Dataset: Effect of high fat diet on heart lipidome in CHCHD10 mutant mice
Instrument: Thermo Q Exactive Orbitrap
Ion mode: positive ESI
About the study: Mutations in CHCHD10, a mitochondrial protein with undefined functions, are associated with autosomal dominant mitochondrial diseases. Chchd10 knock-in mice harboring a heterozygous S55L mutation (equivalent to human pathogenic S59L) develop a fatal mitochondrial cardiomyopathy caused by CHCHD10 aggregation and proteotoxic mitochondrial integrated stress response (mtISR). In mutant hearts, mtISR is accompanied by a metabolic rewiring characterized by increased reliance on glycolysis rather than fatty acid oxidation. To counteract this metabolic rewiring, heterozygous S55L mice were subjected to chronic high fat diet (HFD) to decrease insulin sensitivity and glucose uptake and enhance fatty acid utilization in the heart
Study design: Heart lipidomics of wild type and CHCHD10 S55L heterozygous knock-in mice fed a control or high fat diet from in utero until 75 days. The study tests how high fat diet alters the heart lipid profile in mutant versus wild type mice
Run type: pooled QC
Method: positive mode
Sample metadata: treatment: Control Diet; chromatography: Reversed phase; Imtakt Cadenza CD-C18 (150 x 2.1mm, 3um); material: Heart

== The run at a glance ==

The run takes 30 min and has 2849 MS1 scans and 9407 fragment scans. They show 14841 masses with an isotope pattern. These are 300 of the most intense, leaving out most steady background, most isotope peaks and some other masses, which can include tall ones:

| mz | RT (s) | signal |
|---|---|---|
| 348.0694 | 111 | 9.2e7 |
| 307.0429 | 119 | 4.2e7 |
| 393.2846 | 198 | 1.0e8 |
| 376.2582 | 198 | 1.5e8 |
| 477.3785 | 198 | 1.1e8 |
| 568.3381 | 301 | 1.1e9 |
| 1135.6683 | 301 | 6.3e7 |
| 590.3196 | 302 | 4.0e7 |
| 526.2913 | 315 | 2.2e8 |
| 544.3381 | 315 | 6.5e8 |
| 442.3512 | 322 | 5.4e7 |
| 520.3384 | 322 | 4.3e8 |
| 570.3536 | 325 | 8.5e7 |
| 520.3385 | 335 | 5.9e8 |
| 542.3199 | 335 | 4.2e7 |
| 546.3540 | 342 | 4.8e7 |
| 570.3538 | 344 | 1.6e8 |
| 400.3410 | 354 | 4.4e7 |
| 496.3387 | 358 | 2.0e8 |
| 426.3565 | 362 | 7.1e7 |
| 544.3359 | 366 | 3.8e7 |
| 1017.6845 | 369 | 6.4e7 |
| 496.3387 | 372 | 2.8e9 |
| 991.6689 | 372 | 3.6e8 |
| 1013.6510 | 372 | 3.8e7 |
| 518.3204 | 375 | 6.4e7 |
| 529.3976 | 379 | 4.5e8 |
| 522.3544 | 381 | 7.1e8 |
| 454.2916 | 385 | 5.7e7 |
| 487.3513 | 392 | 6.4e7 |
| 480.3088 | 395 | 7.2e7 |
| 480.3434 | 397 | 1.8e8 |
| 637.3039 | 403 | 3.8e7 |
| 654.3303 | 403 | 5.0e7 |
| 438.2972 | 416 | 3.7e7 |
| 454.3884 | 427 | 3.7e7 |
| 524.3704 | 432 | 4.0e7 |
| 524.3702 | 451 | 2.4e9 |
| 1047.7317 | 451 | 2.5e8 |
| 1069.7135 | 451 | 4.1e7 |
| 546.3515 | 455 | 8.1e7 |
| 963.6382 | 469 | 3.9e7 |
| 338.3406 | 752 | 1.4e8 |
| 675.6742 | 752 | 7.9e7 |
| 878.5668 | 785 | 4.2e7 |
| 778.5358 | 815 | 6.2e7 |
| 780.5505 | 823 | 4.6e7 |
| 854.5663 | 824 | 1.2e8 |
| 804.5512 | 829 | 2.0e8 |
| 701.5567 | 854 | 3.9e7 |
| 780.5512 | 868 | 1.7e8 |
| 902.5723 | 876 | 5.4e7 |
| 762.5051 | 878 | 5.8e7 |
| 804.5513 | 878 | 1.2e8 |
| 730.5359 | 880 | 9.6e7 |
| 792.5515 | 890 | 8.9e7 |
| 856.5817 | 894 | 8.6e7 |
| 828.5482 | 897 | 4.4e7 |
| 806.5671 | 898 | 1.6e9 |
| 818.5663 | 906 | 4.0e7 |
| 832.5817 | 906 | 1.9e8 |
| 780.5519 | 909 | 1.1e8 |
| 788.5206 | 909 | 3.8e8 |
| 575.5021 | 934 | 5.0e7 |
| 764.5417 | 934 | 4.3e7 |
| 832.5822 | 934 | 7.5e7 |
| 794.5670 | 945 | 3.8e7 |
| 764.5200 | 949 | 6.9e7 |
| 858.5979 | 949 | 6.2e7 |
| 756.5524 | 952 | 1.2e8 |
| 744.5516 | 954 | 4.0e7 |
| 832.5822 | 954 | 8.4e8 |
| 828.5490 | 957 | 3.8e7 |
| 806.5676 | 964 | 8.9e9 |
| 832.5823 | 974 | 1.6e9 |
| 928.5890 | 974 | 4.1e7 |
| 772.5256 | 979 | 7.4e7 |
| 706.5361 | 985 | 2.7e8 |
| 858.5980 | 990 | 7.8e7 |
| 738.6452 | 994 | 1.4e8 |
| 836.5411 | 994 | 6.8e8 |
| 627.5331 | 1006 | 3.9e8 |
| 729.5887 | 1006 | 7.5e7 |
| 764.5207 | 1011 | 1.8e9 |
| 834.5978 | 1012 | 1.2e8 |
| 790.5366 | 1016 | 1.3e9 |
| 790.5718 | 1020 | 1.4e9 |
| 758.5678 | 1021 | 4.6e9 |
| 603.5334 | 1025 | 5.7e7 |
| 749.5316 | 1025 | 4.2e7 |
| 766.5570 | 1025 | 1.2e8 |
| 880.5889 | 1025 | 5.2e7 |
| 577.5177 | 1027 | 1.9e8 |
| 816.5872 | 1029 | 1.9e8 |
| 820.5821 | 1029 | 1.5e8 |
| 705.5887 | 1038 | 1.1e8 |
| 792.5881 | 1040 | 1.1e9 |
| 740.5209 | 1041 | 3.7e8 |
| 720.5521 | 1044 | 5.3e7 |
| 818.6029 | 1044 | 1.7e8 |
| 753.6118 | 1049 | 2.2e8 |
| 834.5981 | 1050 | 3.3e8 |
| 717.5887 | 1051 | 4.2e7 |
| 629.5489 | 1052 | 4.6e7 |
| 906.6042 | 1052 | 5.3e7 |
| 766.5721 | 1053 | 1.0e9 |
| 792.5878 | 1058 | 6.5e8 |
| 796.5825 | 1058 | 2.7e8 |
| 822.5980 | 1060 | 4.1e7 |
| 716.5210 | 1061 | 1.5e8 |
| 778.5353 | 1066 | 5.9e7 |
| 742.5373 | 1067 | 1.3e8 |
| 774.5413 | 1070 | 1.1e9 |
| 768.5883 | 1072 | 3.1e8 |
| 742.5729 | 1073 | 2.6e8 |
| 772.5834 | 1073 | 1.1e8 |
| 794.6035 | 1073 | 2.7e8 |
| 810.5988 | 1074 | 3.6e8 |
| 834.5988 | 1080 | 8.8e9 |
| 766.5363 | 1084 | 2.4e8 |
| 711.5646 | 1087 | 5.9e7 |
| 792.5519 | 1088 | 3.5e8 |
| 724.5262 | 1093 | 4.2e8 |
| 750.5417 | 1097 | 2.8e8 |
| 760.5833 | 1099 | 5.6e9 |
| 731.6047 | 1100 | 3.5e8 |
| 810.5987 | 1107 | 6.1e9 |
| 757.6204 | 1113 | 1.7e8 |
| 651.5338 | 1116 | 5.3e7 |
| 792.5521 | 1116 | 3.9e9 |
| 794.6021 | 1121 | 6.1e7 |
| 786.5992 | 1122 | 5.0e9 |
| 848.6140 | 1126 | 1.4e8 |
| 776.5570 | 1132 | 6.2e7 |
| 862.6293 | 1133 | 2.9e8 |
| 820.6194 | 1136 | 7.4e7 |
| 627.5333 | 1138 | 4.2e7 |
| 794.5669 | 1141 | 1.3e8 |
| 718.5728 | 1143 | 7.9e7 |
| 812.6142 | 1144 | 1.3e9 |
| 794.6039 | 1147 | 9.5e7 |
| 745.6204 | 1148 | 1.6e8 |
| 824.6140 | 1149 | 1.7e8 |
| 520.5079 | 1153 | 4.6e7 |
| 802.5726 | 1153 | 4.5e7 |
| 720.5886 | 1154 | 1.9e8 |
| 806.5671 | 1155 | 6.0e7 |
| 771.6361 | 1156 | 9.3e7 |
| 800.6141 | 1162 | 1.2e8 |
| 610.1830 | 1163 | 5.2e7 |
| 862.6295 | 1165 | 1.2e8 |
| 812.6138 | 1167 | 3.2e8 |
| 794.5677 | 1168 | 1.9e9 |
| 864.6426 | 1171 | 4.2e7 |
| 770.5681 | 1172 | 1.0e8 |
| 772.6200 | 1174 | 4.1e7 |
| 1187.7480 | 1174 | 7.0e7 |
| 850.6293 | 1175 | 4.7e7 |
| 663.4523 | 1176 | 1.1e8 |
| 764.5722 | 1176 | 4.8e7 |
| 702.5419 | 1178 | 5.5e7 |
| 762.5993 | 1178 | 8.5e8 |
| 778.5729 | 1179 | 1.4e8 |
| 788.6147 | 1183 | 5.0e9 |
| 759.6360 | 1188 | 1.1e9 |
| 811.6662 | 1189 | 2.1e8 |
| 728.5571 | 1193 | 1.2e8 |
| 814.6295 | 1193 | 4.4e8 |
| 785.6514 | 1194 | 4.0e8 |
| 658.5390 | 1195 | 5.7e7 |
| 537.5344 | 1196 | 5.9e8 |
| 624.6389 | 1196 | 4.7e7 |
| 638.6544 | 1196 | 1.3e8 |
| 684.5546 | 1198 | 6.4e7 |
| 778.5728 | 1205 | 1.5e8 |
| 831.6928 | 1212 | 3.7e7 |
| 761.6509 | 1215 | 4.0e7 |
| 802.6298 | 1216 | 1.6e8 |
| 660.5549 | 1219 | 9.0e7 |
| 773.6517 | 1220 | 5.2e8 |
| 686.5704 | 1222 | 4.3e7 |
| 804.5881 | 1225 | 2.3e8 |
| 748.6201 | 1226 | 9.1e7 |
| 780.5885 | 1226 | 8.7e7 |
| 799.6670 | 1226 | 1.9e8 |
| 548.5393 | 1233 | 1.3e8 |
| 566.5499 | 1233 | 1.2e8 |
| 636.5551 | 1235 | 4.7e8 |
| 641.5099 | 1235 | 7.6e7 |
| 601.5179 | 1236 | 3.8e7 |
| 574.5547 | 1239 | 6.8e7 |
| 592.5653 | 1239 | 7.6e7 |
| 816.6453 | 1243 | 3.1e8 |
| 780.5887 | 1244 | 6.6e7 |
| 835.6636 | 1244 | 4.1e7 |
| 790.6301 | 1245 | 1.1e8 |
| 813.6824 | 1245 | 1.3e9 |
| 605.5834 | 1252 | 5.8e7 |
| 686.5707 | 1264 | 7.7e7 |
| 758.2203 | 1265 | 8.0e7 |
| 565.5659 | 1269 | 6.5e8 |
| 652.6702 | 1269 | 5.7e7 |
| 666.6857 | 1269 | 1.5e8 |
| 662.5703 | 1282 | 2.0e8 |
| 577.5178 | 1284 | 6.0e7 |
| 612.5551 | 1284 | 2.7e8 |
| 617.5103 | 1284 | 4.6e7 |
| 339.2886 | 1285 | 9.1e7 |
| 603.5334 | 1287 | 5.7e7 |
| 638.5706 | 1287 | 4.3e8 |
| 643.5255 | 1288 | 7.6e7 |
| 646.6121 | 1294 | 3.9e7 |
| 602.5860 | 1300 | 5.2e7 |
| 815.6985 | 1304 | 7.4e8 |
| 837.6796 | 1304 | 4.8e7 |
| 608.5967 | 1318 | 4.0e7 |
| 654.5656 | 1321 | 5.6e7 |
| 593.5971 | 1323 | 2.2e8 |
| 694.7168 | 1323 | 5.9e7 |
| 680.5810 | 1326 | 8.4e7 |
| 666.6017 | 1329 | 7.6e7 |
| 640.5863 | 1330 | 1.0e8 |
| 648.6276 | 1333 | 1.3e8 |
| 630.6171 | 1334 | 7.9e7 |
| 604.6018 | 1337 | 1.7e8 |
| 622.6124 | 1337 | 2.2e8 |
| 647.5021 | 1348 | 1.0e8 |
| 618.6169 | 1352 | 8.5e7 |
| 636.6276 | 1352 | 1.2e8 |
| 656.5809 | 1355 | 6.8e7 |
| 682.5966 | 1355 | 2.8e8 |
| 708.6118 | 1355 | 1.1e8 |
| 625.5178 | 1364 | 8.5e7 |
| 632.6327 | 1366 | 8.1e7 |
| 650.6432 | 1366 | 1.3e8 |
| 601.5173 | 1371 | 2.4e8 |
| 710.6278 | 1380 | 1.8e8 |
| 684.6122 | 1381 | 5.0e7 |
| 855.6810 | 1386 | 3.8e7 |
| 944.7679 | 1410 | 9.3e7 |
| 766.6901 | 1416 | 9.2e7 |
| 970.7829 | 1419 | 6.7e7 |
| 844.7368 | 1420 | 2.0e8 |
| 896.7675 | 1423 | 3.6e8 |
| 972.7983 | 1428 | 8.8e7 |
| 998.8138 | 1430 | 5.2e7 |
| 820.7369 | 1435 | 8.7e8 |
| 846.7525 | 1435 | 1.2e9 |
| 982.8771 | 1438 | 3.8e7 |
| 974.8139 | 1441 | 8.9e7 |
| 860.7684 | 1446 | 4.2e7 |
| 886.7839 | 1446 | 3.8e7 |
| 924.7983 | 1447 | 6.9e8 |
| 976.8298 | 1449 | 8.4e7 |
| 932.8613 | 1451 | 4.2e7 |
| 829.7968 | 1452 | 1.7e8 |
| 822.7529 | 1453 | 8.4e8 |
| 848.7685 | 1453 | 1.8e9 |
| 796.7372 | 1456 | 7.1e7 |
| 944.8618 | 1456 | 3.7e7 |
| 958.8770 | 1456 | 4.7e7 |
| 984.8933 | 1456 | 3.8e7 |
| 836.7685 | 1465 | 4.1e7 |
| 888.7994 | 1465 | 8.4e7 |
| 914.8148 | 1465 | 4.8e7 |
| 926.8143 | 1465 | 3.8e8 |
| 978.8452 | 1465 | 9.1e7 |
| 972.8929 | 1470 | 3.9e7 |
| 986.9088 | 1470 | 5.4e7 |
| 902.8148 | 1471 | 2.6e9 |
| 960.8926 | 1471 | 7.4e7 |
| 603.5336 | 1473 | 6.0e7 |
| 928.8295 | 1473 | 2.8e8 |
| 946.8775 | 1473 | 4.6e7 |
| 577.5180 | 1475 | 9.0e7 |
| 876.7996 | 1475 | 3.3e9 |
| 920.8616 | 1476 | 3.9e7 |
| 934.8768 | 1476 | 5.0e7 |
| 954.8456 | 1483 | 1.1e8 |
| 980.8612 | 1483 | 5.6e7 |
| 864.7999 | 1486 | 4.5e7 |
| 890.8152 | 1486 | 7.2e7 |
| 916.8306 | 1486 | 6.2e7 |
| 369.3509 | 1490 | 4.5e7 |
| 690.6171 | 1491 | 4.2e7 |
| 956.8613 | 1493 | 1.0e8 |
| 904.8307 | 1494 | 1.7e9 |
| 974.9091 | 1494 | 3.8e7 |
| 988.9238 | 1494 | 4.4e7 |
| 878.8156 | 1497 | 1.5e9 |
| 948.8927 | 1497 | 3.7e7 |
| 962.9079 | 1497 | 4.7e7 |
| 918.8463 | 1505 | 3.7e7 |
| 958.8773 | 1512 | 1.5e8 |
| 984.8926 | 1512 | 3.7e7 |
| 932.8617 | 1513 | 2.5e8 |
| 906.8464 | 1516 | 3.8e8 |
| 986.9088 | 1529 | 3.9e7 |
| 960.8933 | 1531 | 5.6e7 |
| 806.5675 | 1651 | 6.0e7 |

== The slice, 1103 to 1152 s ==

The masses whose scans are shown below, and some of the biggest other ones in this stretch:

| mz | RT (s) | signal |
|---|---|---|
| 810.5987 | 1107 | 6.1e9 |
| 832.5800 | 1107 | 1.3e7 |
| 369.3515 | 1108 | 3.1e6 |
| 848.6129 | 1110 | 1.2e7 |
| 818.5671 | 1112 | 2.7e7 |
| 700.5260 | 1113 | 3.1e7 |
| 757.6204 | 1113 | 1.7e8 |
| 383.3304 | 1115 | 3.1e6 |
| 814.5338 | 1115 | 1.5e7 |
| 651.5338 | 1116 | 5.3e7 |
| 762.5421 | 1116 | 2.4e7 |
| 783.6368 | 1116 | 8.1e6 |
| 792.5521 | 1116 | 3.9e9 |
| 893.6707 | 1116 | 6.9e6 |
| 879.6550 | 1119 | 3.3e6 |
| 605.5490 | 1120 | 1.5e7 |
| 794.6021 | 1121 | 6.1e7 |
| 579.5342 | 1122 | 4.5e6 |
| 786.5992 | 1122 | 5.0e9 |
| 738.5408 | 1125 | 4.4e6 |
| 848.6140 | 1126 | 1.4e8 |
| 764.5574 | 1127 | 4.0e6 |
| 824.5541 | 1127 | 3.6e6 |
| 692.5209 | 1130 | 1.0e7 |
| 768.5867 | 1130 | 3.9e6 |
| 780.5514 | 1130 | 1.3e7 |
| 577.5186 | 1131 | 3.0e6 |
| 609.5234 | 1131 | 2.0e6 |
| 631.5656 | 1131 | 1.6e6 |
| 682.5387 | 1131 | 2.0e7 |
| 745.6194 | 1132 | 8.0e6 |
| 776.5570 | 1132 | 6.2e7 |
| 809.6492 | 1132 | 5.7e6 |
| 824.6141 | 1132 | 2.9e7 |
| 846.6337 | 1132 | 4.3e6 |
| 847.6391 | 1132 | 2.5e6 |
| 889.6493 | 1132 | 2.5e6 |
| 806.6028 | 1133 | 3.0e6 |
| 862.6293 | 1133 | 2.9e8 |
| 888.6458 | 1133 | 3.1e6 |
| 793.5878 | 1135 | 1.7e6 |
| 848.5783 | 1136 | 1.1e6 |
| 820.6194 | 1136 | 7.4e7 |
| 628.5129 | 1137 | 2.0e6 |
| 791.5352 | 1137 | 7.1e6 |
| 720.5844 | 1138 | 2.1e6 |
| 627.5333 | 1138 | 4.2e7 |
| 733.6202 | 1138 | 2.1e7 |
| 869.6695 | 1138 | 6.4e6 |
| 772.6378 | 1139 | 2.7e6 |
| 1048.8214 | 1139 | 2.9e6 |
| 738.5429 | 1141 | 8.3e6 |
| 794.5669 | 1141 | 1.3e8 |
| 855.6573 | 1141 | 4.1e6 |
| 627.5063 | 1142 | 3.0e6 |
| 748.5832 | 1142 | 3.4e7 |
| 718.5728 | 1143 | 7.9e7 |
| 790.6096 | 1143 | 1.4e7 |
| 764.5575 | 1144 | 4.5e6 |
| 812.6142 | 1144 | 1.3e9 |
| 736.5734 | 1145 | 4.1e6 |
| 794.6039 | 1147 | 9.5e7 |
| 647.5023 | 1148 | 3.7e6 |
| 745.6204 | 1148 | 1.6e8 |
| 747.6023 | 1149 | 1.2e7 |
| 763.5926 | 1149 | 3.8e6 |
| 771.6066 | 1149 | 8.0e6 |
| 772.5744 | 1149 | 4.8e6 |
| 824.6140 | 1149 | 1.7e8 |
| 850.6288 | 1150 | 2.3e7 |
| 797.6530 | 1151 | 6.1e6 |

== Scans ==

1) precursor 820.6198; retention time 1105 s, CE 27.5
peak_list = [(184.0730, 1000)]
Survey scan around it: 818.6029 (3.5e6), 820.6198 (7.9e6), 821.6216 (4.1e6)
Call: Lipid: PC O-40:6 (C48H86NO7P, [M+H]+). Only the total of carbons and double bonds is known.

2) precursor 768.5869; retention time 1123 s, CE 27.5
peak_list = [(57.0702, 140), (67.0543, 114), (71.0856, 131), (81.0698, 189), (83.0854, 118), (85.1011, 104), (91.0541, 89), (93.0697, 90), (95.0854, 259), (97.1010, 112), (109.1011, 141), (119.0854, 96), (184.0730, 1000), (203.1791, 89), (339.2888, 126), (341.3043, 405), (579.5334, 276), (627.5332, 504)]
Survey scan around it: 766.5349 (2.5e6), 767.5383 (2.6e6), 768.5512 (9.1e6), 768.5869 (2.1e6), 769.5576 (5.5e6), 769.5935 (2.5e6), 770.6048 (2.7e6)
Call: By mass alone: 119.0854 C9H11+, 109.1011 C8H13+, 97.1010 C7H13+, 95.0854 C7H11+, 93.0697 C7H9+, 91.0541 C7H7+, 85.1011 C6H13+, 83.0854 C6H11+, 81.0698 C6H9+, 71.0856 C5H11+, 67.0543 C5H7+, 57.0702 C4H9+. The spectrum may be mixed.

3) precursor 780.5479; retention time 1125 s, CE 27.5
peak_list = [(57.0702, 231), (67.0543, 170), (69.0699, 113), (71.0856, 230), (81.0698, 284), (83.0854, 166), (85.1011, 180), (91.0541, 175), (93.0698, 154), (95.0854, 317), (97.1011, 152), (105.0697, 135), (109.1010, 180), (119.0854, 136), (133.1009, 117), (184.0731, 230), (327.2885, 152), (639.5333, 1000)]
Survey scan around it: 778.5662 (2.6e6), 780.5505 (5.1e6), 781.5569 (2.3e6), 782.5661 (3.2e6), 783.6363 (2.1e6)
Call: Best ion formula, uncertain: C42H80NNaO8P+. Another ion of the same compound would help confirm this.
Fragment ions: 57.0702: C4H9+ | 67.0543: C5H7+ | 69.0699: C5H9+ | 71.0856: C5H11+ | 81.0698: C6H9+ | 83.0854: C6H11+ | 85.1011: C6H13+ | 91.0541: C7H7+ | 93.0698: C7H9+ | 95.0854: C7H11+ | 97.1011: C7H13+ | 105.0697: C8H9+ | 109.1010: C8H13+ | 119.0854: C9H11+ | 133.1009: C10H13+ | 327.2885: C20H39O3+

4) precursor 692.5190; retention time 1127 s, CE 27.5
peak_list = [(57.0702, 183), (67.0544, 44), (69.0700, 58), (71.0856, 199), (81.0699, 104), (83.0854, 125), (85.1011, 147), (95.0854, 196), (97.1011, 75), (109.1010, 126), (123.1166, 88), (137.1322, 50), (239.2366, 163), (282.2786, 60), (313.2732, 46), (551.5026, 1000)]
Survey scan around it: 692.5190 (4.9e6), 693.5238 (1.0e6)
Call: PE 32:0, C37H74NO8P, [M+H]+; phosphatidylethanolamine by its class-specific fragments. Only the total of carbons and double bonds is known.
Fragment ions: 57.0702: C4H9+ | 67.0544: C5H7+ | 69.0700: C5H9+ | 71.0856: C5H11+ | 81.0699: C6H9+ | 83.0854: C6H11+ | 85.1011: C6H13+ | 95.0854: C7H11+ | 97.1011: C7H13+ | 109.1010: C8H13+ | 123.1166: C9H15+ | 137.1322: C10H17+ | 239.2366: C16H31O+ | 282.2786: C18H36NO+ | 313.2732: C19H37O3+ | 551.5026: C35H67O4+

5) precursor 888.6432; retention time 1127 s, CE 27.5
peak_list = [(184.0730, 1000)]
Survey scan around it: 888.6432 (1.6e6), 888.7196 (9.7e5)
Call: Lipid: PC 44:7 (C52H90NO8P, [M+H]+). Sum composition; the individual chains are not resolved.

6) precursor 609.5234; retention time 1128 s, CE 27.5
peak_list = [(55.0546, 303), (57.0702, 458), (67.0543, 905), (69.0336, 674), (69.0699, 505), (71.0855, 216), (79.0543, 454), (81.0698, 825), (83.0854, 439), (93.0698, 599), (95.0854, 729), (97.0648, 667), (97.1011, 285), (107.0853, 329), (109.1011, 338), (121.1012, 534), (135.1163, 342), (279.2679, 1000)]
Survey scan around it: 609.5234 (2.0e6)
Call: Candidate ion formulas, none certain: C41H69O3+ 0.88. The first would be C41H68O3 as [M+H]+. Under C41H69O3+: fragments: 279.2679 C19H35O+, 135.1163 C10H15+, 121.1012 C9H13+, 109.1011 C8H13+, 107.0853 C8H11+, 97.1011 C7H13+, 97.0648 C6H9O+, 95.0854 C7H11+, 93.0698 C7H9+, 83.0854 C6H11+, 81.0698 C6H9+, 79.0543 C6H7+, 71.0855 C5H11+, 69.0699 C5H9+, 69.0336 C4H5O+, 67.0543 C5H7+, 57.0702 C4H9+, 55.0546 C4H7+.

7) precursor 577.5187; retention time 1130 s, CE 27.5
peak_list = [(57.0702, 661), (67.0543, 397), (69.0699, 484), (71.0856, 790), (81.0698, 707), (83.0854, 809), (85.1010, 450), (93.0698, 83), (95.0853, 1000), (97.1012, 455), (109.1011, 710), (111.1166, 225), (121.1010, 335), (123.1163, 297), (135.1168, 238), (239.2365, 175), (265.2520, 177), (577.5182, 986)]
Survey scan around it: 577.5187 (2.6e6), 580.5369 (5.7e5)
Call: Best ion formula, uncertain: C37H69O4+.
Fragment ions: 57.0702: C4H9+ | 67.0543: C5H7+ | 69.0699: C5H9+ | 71.0856: C5H11+ | 81.0698: C6H9+ | 83.0854: C6H11+ | 85.1010: C6H13+ | 93.0698: C7H9+ | 95.0853: C7H11+ | 97.1012: C7H13+ | 109.1011: C8H13+ | 111.1166: C8H15+ | 121.1010: C9H13+ | 123.1163: C9H15+ | 135.1168: C10H15+ | 239.2365: C16H31O+ | 265.2520: C18H33O+ | 577.5182: C37H69O4+ precursor

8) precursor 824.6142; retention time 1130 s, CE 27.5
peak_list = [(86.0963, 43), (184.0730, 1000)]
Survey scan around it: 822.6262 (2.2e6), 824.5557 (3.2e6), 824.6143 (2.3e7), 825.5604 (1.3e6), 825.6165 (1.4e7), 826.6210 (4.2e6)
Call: Composition C47H87NO8P+; not identified further. Class: Glycerophospholipids.
Fragment ions: 86.0963: C5H12N+

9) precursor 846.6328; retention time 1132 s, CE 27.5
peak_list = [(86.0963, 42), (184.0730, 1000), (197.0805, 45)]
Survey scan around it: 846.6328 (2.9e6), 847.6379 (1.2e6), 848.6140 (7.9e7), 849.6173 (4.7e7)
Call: Lipid: PC O-42:7 (C50H88NO7P, [M+H]+). Sum composition; the individual chains are not resolved.
Fragment ions: 86.0963: C5H12N+ | 197.0805: C10H13O4+

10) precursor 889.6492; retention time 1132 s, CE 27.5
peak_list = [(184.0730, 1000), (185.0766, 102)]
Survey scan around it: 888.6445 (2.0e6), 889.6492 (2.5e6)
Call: [M+H]+ of PC 44:7, C52H90NO8P. What was isolated is the M+1 isotope of that ion.

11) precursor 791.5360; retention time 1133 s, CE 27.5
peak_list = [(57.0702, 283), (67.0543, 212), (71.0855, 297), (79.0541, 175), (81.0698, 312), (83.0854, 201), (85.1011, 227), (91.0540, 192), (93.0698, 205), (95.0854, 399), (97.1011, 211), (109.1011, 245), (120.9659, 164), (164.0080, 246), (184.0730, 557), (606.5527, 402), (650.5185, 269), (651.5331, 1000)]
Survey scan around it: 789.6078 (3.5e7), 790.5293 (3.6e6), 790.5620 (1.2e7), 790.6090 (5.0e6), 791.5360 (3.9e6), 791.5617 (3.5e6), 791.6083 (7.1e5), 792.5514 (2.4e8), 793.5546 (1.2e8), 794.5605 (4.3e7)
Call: By mass alone: 109.1011 C8H13+, 97.1011 C7H13+, 95.0854 C7H11+, 93.0698 C7H9+, 91.0540 C7H7+, 85.1011 C6H13+, 83.0854 C6H11+, 81.0698 C6H9+, 79.0541 C6H7+, 71.0855 C5H11+, 67.0543 C5H7+, 57.0702 C4H9+. The spectrum may be mixed.

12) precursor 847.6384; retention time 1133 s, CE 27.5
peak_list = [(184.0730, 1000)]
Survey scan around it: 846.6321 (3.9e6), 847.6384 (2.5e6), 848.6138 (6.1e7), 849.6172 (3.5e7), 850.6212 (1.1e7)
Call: [M+H]+ of PC O-42:7, C50H88NO7P. What was isolated is the M+1 isotope of that ion.

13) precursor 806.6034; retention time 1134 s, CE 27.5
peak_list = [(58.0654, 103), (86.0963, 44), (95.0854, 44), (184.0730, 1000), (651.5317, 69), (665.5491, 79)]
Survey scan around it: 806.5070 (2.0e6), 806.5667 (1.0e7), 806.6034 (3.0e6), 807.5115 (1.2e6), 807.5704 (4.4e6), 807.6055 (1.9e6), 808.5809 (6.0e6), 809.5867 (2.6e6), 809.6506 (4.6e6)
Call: Best ion formula, uncertain: C47H85NO7P+. The spectrum may be mixed.
Fragment ions: 58.0654: C3H8N+ | 86.0963: C5H12N+ | 95.0854: C7H11+

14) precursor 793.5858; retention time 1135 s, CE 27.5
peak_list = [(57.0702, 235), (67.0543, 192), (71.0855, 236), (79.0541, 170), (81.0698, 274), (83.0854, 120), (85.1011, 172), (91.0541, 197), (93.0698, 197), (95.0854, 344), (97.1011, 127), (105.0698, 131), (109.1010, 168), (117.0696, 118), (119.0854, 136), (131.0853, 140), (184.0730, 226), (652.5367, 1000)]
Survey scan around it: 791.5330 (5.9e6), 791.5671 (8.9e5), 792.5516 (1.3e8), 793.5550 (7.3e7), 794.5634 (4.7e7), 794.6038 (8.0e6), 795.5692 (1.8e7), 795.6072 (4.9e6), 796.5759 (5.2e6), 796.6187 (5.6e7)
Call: Best ion formula, uncertain: C45H82N2O7P+. Another ion of the same compound would help confirm this. The spectrum may be mixed.
Fragment ions: 57.0702: C4H9+ | 67.0543: C5H7+ | 71.0855: C5H11+ | 79.0541: C6H7+ | 81.0698: C6H9+ | 83.0854: C6H11+ | 85.1011: C6H13+ | 91.0541: C7H7+ | 93.0698: C7H9+ | 95.0854: C7H11+ | 97.1011: C7H13+ | 105.0698: C8H9+ | 109.1010: C8H13+ | 117.0696: C9H9+ | 119.0854: C9H11+ | 131.0853: C10H11+

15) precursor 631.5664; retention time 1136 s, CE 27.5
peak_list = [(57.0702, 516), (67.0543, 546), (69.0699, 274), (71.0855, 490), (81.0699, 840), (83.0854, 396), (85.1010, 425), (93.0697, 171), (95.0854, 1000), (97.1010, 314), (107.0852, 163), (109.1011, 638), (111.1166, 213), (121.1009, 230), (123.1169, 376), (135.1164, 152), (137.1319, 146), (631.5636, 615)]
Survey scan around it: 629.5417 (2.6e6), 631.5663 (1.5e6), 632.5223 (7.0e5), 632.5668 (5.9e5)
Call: Composition C41H75O4+; not identified further. Class: Glycerolipids.
Fragment ions: 57.0702: C4H9+ | 67.0543: C5H7+ | 69.0699: C5H9+ | 71.0855: C5H11+ | 81.0699: C6H9+ | 83.0854: C6H11+ | 85.1010: C6H13+ | 93.0697: C7H9+ | 95.0854: C7H11+ | 97.1010: C7H13+ | 107.0852: C8H11+ | 109.1011: C8H13+ | 111.1166: C8H15+ | 121.1009: C9H13+ | 123.1169: C9H15+ | 135.1164: C10H15+ | 137.1319: C10H17+ | 631.5636: C41H75O4+ precursor

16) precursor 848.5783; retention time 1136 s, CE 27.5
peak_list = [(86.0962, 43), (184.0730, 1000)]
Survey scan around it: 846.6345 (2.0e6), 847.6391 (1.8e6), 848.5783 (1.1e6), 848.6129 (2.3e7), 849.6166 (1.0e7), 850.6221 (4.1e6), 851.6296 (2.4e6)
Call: Likely the lipid PC 40:7;O (C48H82NO9P, [M+H]+). The spectrum may be mixed.
Fragment ions: 86.0962: C5H12N+

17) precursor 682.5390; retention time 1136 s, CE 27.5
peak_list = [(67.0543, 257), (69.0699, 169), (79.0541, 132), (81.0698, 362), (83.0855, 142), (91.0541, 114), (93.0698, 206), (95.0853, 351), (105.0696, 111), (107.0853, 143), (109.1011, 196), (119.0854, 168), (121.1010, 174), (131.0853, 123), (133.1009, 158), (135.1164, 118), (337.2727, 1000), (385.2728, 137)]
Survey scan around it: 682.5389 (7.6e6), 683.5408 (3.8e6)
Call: Tentative: DG 18:2_22:6 (C43H68O5, [M+NH4]+). Belongs to diacylglycerol.
Fragment ions: 79.0541: C6H7+ | 81.0698: C6H9+ | 83.0855: C6H11+ | 93.0698: C7H9+ | 95.0853: C7H11+ | 105.0696: C8H9+ | 107.0853: C8H11+ | 109.1011: C8H13+ | 119.0854: C9H11+ | 121.1010: C9H13+ | 131.0853: C10H11+ | 133.1009: C10H13+ | 337.2727: C21H37O3+ | 385.2728: C25H37O3+

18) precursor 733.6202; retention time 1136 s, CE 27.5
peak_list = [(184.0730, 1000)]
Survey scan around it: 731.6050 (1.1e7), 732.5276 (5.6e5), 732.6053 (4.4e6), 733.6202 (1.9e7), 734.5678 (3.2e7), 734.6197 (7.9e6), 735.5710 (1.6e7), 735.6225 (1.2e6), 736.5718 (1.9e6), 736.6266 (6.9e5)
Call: C41H86N2O6P+; most likely C41H85N2O6P as [M+H]+. No structure assigned. Class: Sphingolipids.

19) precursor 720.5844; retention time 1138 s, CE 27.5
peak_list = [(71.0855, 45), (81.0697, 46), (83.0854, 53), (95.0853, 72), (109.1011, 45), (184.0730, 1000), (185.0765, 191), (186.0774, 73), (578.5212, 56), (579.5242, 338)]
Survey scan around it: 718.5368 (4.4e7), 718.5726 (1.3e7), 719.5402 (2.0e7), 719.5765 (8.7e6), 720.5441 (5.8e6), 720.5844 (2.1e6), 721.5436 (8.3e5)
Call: By mass alone: 95.0853 C7H11+, 83.0854 C6H11+. The spectrum may be mixed.

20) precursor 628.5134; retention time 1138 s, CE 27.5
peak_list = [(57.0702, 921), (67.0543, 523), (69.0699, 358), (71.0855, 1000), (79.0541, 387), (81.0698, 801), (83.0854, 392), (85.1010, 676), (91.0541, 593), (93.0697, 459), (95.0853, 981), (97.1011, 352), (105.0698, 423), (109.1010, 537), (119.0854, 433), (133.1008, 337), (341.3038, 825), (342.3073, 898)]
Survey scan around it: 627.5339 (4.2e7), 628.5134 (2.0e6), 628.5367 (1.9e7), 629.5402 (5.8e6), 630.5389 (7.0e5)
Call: Candidate ion formulas, none certain: C36H70NO7+ 0.84. Under C36H70NO7+: assigned ions: 341.3038 C21H41O3+, 133.1008 C10H13+, 119.0854 C9H11+, 109.1010 C8H13+, 105.0698 C8H9+, 97.1011 C7H13+, 95.0853 C7H11+, 93.0697 C7H9+, 91.0541 C7H7+, 85.1010 C6H13+, 83.0854 C6H11+, 81.0698 C6H9+, 79.0541 C6H7+, 71.0855 C5H11+, 69.0699 C5H9+, 67.0543 C5H7+, 57.0702 C4H9+. The spectrum may be mixed.

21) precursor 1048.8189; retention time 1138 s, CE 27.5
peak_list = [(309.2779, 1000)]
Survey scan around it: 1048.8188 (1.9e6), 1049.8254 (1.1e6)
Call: C58H114NO14+; most likely C58H110O14 as [M+NH4]+. No structure assigned.
Possible structures for C58H110O14 [M+NH4]+ (probability): CCCCCCCCC=CCCCCCCCC(=O)OCCOCCOCCOCCOCCOCCOCCOCCOCCOCCOCCOC(=O)CCCCCCCC=CCCCCCCCC (in silico): 0.20 | not listed: 0.80
Fragment ions: 309.2779: C20H37O2+

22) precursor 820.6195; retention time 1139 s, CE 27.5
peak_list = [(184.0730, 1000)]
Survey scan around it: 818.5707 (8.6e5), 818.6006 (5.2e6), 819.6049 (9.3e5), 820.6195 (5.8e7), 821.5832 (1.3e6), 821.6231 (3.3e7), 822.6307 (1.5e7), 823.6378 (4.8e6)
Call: Likely the lipid PC O-40:6 (C48H86NO7P, [M+H]+).

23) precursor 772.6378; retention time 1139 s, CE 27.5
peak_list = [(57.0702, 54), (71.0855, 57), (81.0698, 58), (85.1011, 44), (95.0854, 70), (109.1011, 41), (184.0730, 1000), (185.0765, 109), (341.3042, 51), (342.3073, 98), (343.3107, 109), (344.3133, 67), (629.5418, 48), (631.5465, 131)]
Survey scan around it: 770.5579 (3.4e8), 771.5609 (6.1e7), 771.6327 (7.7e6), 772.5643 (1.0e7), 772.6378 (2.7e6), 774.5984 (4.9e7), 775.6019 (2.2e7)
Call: By mass alone: 95.0854 C7H11+, 81.0698 C6H9+, 71.0855 C5H11+, 57.0702 C4H9+. The spectrum may be mixed.

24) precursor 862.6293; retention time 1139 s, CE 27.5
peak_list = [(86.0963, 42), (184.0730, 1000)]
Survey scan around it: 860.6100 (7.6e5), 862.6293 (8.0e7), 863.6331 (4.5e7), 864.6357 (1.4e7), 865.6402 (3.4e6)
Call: C50H89NO8P+; most likely C50H88NO8P as [M+H]+. No structure assigned. Class: Glycerophospholipids.
Fragment ions: 86.0963: C5H12N+

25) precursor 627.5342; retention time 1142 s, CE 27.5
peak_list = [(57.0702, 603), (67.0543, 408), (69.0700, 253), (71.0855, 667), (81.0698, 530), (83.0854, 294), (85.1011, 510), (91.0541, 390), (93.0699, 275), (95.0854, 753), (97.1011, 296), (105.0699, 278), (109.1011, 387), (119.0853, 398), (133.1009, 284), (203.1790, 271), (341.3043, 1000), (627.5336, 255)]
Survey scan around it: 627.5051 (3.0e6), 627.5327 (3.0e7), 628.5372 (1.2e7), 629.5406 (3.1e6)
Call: Best ion formula, uncertain: C41H71O4+.
Fragment ions: 57.0702: C4H9+ | 67.0543: C5H7+ | 69.0700: C5H9+ | 71.0855: C5H11+ | 81.0698: C6H9+ | 83.0854: C6H11+ | 85.1011: C6H13+ | 91.0541: C7H7+ | 93.0699: C7H9+ | 95.0854: C7H11+ | 97.1011: C7H13+ | 105.0699: C8H9+ | 109.1011: C8H13+ | 119.0853: C9H11+ | 133.1009: C10H13+ | 203.1790: C15H23+ | 341.3043: C21H41O3+ | 627.5336: C41H71O4+ precursor

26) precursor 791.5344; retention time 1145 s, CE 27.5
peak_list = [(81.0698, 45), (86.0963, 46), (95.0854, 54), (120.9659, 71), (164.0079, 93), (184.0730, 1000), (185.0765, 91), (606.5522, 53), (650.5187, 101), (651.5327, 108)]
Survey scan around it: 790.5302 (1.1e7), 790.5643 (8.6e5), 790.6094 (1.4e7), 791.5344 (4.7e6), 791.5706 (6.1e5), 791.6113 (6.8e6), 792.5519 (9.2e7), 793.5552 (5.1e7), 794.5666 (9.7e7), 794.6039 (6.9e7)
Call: Best ion formula, uncertain: C43H78NNaO8P+. What was isolated is the M+1 isotope of that ion. The spectrum may be mixed.

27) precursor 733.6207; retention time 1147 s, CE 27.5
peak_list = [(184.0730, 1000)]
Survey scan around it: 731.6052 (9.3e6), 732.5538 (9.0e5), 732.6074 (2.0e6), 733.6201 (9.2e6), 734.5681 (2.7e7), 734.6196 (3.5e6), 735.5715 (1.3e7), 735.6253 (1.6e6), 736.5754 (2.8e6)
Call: Lipid: SM 36:0;O2 (C41H85N2O6P, [M+H]+).

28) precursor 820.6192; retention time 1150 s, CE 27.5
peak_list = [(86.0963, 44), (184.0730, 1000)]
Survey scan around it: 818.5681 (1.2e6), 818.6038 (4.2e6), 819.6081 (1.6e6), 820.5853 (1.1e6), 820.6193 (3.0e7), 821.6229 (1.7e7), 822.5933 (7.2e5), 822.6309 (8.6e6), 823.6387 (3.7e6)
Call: C48H87NO7P+; most likely C48H86NO7P as [M+H]+. No structure assigned. Class: Glycerophospholipids.
Fragment ions: 86.0963: C5H12N+

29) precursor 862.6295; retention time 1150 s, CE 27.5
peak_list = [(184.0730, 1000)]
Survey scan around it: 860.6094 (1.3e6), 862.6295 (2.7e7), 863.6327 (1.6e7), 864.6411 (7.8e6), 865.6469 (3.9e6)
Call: C50H89NO8P+; most likely C50H88NO8P as [M+H]+. No structure assigned. Class: Glycerophospholipids.

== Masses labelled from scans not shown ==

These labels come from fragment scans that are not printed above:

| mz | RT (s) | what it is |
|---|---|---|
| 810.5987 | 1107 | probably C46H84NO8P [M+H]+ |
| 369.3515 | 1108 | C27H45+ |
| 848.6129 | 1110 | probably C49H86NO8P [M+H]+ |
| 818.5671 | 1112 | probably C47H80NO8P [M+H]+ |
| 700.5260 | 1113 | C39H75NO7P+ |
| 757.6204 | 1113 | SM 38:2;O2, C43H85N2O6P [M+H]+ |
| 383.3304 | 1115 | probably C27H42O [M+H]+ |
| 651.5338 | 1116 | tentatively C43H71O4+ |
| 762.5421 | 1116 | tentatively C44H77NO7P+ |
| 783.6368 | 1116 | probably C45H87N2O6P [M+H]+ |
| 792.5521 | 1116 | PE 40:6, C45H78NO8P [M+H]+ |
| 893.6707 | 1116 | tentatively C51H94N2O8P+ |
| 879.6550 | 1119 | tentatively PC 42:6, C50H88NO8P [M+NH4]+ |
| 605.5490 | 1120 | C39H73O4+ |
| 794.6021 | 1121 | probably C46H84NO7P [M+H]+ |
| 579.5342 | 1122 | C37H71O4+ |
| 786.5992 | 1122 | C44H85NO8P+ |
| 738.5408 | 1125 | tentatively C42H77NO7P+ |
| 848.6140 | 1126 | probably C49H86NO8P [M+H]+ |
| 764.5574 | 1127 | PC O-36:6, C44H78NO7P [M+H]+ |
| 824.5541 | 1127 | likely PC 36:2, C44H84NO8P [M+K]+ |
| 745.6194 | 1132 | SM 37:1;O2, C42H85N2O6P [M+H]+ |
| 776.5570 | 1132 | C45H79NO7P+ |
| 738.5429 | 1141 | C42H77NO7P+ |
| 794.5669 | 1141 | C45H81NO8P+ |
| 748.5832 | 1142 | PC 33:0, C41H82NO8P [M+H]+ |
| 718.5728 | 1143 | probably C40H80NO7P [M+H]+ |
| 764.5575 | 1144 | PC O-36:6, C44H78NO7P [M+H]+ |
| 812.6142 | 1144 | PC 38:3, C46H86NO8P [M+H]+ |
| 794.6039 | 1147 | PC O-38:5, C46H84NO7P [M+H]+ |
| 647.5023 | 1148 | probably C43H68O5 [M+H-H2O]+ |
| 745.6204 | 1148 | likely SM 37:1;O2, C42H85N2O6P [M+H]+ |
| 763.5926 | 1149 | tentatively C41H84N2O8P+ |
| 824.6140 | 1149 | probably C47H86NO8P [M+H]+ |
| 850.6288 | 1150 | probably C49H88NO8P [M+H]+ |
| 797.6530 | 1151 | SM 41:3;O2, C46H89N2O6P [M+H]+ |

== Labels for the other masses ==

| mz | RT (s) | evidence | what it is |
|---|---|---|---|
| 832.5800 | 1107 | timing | probably [M+Na]+ of the molecule that gives 810.5987 (C46H84NO8P) |
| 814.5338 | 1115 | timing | probably [M+Na]+ of the molecule that gives 792.5521 (PE 40:6) |
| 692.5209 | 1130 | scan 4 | PE 32:0, C37H74NO8P [M+H]+ |
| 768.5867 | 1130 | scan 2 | unassigned |
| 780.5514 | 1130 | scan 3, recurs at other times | tentatively C42H80NNaO8P+ (perhaps background, or a peak's tail) |
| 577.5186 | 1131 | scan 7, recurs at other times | tentatively C37H69O4+ (perhaps background, or a peak's tail) |
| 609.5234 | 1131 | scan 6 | unassigned |
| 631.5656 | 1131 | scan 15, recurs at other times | C41H75O4+ (perhaps background, or a peak's tail) |
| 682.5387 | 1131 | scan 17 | tentatively DG 18:2_22:6 or an isomer, C43H68O5 [M+NH4]+ |
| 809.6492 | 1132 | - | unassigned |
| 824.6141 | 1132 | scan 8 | C47H87NO8P+ |
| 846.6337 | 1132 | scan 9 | PC O-42:7, C50H88NO7P [M+H]+ |
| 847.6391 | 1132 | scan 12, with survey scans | probably an isotope peak of 846.6337 |
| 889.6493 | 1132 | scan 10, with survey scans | probably an isotope peak of 888.6458 |
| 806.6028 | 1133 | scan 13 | tentatively C47H85NO7P+ (the spectrum may be mixed) |
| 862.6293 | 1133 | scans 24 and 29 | probably C50H88NO8P [M+H]+ |
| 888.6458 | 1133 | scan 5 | PC 44:7, C52H90NO8P [M+H]+ |
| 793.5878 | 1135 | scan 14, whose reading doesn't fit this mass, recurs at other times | unassigned (perhaps background, or a peak's tail) |
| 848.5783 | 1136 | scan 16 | likely PC 40:7;O, C48H82NO9P [M+H]+ (the spectrum may be mixed) |
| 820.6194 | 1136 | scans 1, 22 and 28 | PC O-40:6, C48H86NO7P [M+H]+ |
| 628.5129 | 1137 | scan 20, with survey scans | probably an isotope peak of 627.5063 |
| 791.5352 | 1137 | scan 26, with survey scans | probably an isotope peak of 790.5302 |
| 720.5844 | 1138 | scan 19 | unassigned |
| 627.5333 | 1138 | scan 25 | tentatively C41H71O4+ |
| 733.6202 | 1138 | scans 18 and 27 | SM 36:0;O2, C41H85N2O6P [M+H]+ |
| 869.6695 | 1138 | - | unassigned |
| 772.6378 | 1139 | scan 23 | unassigned |
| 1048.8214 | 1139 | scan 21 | probably C58H110O14 [M+NH4]+ |
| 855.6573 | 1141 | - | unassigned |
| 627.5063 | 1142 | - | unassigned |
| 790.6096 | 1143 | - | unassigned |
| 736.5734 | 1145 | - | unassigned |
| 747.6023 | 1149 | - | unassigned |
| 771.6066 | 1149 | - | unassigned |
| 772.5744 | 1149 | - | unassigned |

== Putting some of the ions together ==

- At 1107 s, 2 masses probably come from one molecule, C46H84NO8P: 810.5987 [M+H]+ and 832.5800 [M+Na]+.
- At 1116 s, 2 masses probably come from one molecule, PE 40:6 (C45H78NO8P): 792.5521 [M+H]+ and 814.5338 [M+Na]+.